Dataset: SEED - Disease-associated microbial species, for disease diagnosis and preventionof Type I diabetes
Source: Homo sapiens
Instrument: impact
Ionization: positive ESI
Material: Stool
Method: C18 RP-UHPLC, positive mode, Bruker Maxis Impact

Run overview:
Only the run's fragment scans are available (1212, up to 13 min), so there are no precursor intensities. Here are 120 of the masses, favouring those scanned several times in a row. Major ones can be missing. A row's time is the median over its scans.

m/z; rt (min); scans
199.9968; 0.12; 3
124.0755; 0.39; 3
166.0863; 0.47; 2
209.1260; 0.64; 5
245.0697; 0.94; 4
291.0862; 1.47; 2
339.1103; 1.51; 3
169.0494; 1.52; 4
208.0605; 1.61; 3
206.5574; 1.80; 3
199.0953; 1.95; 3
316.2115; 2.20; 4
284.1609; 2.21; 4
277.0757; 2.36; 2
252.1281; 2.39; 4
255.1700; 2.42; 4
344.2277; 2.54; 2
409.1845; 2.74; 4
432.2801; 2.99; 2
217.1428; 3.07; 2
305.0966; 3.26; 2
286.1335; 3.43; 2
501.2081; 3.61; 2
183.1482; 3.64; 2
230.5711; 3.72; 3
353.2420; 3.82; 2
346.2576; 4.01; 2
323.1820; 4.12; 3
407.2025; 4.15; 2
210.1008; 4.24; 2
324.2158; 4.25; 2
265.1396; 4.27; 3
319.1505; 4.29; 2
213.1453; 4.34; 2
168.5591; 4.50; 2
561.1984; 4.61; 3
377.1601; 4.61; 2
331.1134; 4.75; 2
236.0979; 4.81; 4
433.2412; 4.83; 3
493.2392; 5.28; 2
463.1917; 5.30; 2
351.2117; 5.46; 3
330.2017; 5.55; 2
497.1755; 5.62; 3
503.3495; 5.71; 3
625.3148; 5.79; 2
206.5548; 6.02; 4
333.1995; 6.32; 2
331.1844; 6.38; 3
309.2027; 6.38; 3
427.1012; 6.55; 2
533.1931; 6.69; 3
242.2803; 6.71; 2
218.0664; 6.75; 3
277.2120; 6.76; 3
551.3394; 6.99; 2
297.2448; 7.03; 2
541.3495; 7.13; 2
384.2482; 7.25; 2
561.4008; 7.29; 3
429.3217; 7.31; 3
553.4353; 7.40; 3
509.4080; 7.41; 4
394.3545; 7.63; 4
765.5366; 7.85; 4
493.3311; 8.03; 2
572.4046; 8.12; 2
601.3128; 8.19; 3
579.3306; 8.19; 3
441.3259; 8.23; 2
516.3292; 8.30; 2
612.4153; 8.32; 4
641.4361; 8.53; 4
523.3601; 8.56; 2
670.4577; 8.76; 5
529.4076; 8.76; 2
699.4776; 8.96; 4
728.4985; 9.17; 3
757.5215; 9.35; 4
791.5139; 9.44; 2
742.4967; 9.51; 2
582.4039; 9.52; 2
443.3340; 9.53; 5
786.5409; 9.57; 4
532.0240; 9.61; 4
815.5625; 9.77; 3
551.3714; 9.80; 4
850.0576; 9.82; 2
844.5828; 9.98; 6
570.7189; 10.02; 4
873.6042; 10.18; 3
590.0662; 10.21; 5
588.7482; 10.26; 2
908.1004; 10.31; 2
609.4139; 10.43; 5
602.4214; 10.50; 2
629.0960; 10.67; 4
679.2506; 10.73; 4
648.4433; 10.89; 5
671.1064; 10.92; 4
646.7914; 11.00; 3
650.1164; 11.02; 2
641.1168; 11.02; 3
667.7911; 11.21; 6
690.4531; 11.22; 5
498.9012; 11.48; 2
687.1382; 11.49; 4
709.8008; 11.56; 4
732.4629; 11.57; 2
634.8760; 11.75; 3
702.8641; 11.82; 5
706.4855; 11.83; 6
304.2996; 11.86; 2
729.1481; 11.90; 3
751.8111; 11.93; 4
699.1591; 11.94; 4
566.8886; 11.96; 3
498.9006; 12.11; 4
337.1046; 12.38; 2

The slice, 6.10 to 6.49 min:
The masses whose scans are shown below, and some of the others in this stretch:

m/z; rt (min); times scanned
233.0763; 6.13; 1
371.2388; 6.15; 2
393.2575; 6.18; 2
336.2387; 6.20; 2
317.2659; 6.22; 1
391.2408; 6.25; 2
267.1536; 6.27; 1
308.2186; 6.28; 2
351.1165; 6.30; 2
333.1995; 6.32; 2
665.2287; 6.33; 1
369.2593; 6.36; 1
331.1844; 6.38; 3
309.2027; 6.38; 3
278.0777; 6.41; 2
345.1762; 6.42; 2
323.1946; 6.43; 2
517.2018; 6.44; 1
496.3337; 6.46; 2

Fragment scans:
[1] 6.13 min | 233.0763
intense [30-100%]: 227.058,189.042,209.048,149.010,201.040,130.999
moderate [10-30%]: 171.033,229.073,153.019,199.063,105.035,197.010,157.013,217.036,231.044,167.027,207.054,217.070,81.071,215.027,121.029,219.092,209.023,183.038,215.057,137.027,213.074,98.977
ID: Probably not a sample metabolite as such: calcium adduct ion, CaC8H19NO2S+.

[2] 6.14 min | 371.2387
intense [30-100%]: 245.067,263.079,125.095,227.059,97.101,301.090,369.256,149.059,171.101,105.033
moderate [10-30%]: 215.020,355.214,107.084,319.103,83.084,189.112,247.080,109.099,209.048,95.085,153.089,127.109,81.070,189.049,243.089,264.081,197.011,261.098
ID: Fragments with one fitting formula: 97.101 C7H13+, 83.084 C6H11+.

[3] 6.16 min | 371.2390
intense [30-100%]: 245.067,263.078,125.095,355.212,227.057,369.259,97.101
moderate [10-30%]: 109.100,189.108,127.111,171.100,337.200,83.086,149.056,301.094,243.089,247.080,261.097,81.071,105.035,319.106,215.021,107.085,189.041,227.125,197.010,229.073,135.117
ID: Fragments with one fitting formula: 97.101 C7H13+, 83.086 C6H11+, 81.071 C6H9+.

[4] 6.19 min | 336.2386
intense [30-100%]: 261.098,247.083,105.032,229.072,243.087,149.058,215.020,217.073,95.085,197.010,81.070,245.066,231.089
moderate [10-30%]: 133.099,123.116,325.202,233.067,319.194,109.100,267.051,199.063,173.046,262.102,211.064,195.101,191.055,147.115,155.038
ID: Probably not a sample metabolite as such: calcium adduct ion, CaC15H38NO4+.

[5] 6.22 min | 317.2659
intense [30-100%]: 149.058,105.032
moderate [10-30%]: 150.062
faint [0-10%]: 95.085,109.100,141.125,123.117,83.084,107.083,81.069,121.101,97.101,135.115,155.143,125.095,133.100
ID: Ion C18H37O4+, likely [M+H]+ of C18H36O4; structure open. Some main peaks are unassigned, so the spectrum may be mixed.

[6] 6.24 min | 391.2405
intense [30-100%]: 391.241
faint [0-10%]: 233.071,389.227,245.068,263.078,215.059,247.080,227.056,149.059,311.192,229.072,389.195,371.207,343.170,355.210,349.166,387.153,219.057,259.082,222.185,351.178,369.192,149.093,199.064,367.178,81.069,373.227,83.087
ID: Losses from the precursor: H2O to 373.227. Fragments with one fitting formula: 83.087 C6H11+.

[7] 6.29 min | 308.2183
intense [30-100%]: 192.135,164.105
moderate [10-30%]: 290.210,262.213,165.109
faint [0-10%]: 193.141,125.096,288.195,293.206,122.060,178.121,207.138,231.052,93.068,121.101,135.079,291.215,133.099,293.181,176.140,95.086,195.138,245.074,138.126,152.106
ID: Losses from the precursor: H2O to 290.210, CH2O2 to 262.213.

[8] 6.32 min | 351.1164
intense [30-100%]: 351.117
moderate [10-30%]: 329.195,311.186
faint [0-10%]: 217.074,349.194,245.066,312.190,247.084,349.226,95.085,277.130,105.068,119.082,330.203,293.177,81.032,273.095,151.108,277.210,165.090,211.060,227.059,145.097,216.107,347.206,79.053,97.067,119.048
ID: Tentative composition C19H20NaO5+. This ion alone may not settle the call.

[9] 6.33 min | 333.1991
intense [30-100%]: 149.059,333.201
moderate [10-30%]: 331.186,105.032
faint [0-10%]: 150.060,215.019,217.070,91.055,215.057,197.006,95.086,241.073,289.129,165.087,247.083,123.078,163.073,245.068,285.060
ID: Tentative composition C20H27O4+. The selected precursor is its M+2 isotope peak.

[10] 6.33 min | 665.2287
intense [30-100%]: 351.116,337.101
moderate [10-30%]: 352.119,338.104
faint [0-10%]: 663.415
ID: Ranked ion formulas (unconfirmed): C28H41O18+ 0.57. The first would be C28H40O18 as [M+H]+.

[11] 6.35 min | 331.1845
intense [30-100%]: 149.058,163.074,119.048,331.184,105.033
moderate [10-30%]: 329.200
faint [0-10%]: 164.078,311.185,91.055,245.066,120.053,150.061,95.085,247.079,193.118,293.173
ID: Tentatively 2-(2-heptoxyethoxy)ethyl benzoate, CCCCCCCOCCOCCOC(=O)c1ccccc1 (C18H28O4, [M+Na]+). This scan alone may not settle the call.
Structure candidates for C18H28O4 [M+Na]+, most likely first: 2-(2-heptoxyethoxy)ethyl benzoate, CCCCCCCOCCOCCOC(=O)c1ccccc1 0.52; other 0.48
Fragment ions: 331.184: C18H28NaO4+ (precursor); 91.055: C7H7+

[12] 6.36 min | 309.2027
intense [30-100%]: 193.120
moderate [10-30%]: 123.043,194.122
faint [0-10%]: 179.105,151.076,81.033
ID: Appears at about the same time as scan 11, and together they fit one molecule, C18H28O4, as [M+Na]+ there and [M+H]+ here. The ion is then C18H29O4+.

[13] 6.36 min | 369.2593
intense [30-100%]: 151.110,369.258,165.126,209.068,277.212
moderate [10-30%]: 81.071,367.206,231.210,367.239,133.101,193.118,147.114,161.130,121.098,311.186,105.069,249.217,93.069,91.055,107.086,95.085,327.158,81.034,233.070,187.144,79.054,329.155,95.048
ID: A weak lead: MG 18:3;O, C21H36O5, [M+H]+. This scan alone may not settle the call.
Fragment ions: 311.186: C17H27O5+ (loss of C4H10); 231.210: C17H27+ (loss of C4H10O5); 165.126: C11H17O+; 151.110: C10H15O+; 133.101: C10H13+; 107.086: C8H11+; 105.069: C8H9+; 95.085: C7H11+; 95.048: C6H7O+; 93.069: C7H9+; 91.055: C7H7+; 81.071: C6H9+; 81.034: C5H5O+; 79.054: C6H7+

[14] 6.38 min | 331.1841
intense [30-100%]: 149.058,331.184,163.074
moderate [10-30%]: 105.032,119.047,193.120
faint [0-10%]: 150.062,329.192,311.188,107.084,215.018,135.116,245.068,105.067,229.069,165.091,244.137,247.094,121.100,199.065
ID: Tentatively 2-(2-heptoxyethoxy)ethyl benzoate, CCCCCCCOCCOCCOC(=O)c1ccccc1 (C18H28O4, [M+Na]+).
Structure candidates for C18H28O4 [M+Na]+, most likely first: 2-(2-heptoxyethoxy)ethyl benzoate, CCCCCCCOCCOCCOC(=O)c1ccccc1 0.55; other 0.45
Fragment ions: 193.120: C10H18NaO2+ (loss of C8H10O2); 149.058: C7H10NaO2+ (loss of C11H18O2); 119.047: C6H8NaO+

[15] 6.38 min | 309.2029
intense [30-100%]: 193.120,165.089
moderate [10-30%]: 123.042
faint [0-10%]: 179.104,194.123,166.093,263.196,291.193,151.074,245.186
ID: Elutes with scan 11, and together they fit one molecule, C18H28O4, as [M+Na]+ there and [M+H]+ here. So this ion is probably C18H29O4+.

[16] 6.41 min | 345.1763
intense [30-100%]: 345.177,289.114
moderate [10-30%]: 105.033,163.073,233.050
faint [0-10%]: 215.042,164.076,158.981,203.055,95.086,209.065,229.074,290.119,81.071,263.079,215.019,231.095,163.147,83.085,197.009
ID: Tentative composition C15H31NaO5P+. This scan alone may not settle the call.

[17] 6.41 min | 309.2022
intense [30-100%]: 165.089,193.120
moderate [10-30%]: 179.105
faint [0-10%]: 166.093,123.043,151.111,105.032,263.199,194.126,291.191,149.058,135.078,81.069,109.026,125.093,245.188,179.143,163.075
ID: Elutes with scan 11, and together they fit one molecule, C18H28O4, as [M+Na]+ there and [M+H]+ here. That would make the ion C18H29O4+.
Fragment ions: 263.199: C17H27O2+ (loss of CH2O2); 179.105: C11H15O2+ (loss of C7H14O2); 165.089: C10H13O2+ (loss of C8H16O2); 151.111: C10H15O+ (loss of C8H14O3); 123.043: C7H7O2+ (loss of C11H22O2)

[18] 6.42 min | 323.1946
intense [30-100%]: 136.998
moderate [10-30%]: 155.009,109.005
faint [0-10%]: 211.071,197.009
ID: Tentative composition C15H32O5P+. This scan alone may not settle the call.
Structure candidates for C15H31O5P [M+H]+, most likely first: butyl 3-dibutoxyphosphorylpropanoate, CCCCOC(=O)CCP(=O)(OCCCC)OCCCC 0.22; butyl 2-dibutoxyphosphorylpropanoate, CCCCOC(=O)C(C)P(=O)(OCCCC)OCCCC 0.04; other 0.74
Fragment ions: 155.009: C3H8O5P+ (loss of C12H24); 136.998: C3H6O4P+ (loss of C12H26O); 109.005: C2H6O3P+

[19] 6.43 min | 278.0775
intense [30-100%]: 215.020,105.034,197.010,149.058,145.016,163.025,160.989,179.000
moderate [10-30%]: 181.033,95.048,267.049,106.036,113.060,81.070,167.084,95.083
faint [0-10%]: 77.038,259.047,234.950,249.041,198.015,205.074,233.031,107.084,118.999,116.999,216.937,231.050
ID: Ranked ion formulas (unconfirmed): C12H12N3O5+ 0.42.

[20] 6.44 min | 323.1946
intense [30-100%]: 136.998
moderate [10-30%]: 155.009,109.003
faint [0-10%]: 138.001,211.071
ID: Tentative composition C15H32O5P+. This scan alone may not settle the call.
Structure candidates for C15H31O5P [M+H]+, most likely first: butyl 3-dibutoxyphosphorylpropanoate, CCCCOC(=O)CCP(=O)(OCCCC)OCCCC 0.22; butyl 2-dibutoxyphosphorylpropanoate, CCCCOC(=O)C(C)P(=O)(OCCCC)OCCCC 0.04; other 0.74
Fragment ions: 155.009: C3H8O5P+ (loss of C12H24); 136.998: C3H6O4P+ (loss of C12H26O); 109.003: C2H6O3P+

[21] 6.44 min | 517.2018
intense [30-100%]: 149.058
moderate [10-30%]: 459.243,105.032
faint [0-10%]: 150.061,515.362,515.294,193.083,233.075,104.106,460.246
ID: Tentative composition C27H33O10+. This ion alone may not settle the call.
Fragment ions: 149.058: C9H9O2+; 105.032: C7H5O+

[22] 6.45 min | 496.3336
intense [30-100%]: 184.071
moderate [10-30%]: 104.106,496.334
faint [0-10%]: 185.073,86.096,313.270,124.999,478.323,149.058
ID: Fragments with one fitting formula: 104.106 C5H14NO+, 86.096 C5H12N+.

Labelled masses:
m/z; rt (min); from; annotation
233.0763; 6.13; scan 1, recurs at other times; probably a calcium adduct ion (perhaps background, or a peak's tail)
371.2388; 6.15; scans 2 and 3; no label
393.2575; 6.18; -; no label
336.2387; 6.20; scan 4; probably a calcium adduct ion
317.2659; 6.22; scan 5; probably C18H36O4 [M+H]+ (the spectrum may be mixed)
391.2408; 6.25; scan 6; no label
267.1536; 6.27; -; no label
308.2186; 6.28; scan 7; no label
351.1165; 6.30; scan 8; tentatively C19H20NaO5+
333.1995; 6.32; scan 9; perhaps an isotope peak of C20H27O4+
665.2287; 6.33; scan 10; no label
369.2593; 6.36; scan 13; tentatively MG 18:3;O, C21H36O5 [M+H]+
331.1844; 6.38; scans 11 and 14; tentatively 2-(2-heptoxyethoxy)ethyl benzoate, C18H28O4 [M+Na]+, usually a lab contaminant
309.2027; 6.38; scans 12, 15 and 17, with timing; probably [M+H]+ of the molecule that gives 331.1844 (tentatively 2-(2-heptoxyethoxy)ethyl benzoate), usually a lab contaminant
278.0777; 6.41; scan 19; no label
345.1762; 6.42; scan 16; tentatively C15H31NaO5P+
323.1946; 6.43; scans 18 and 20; tentatively C15H32O5P+
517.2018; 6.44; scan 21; tentatively C27H33O10+
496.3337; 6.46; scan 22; no label

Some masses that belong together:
- At 6.38 min, 2 masses probably come from one molecule, tentatively 2-(2-heptoxyethoxy)ethyl benzoate (C18H28O4), usually a lab contaminant: 331.1844 [M+Na]+ and 309.2027 [M+H]+.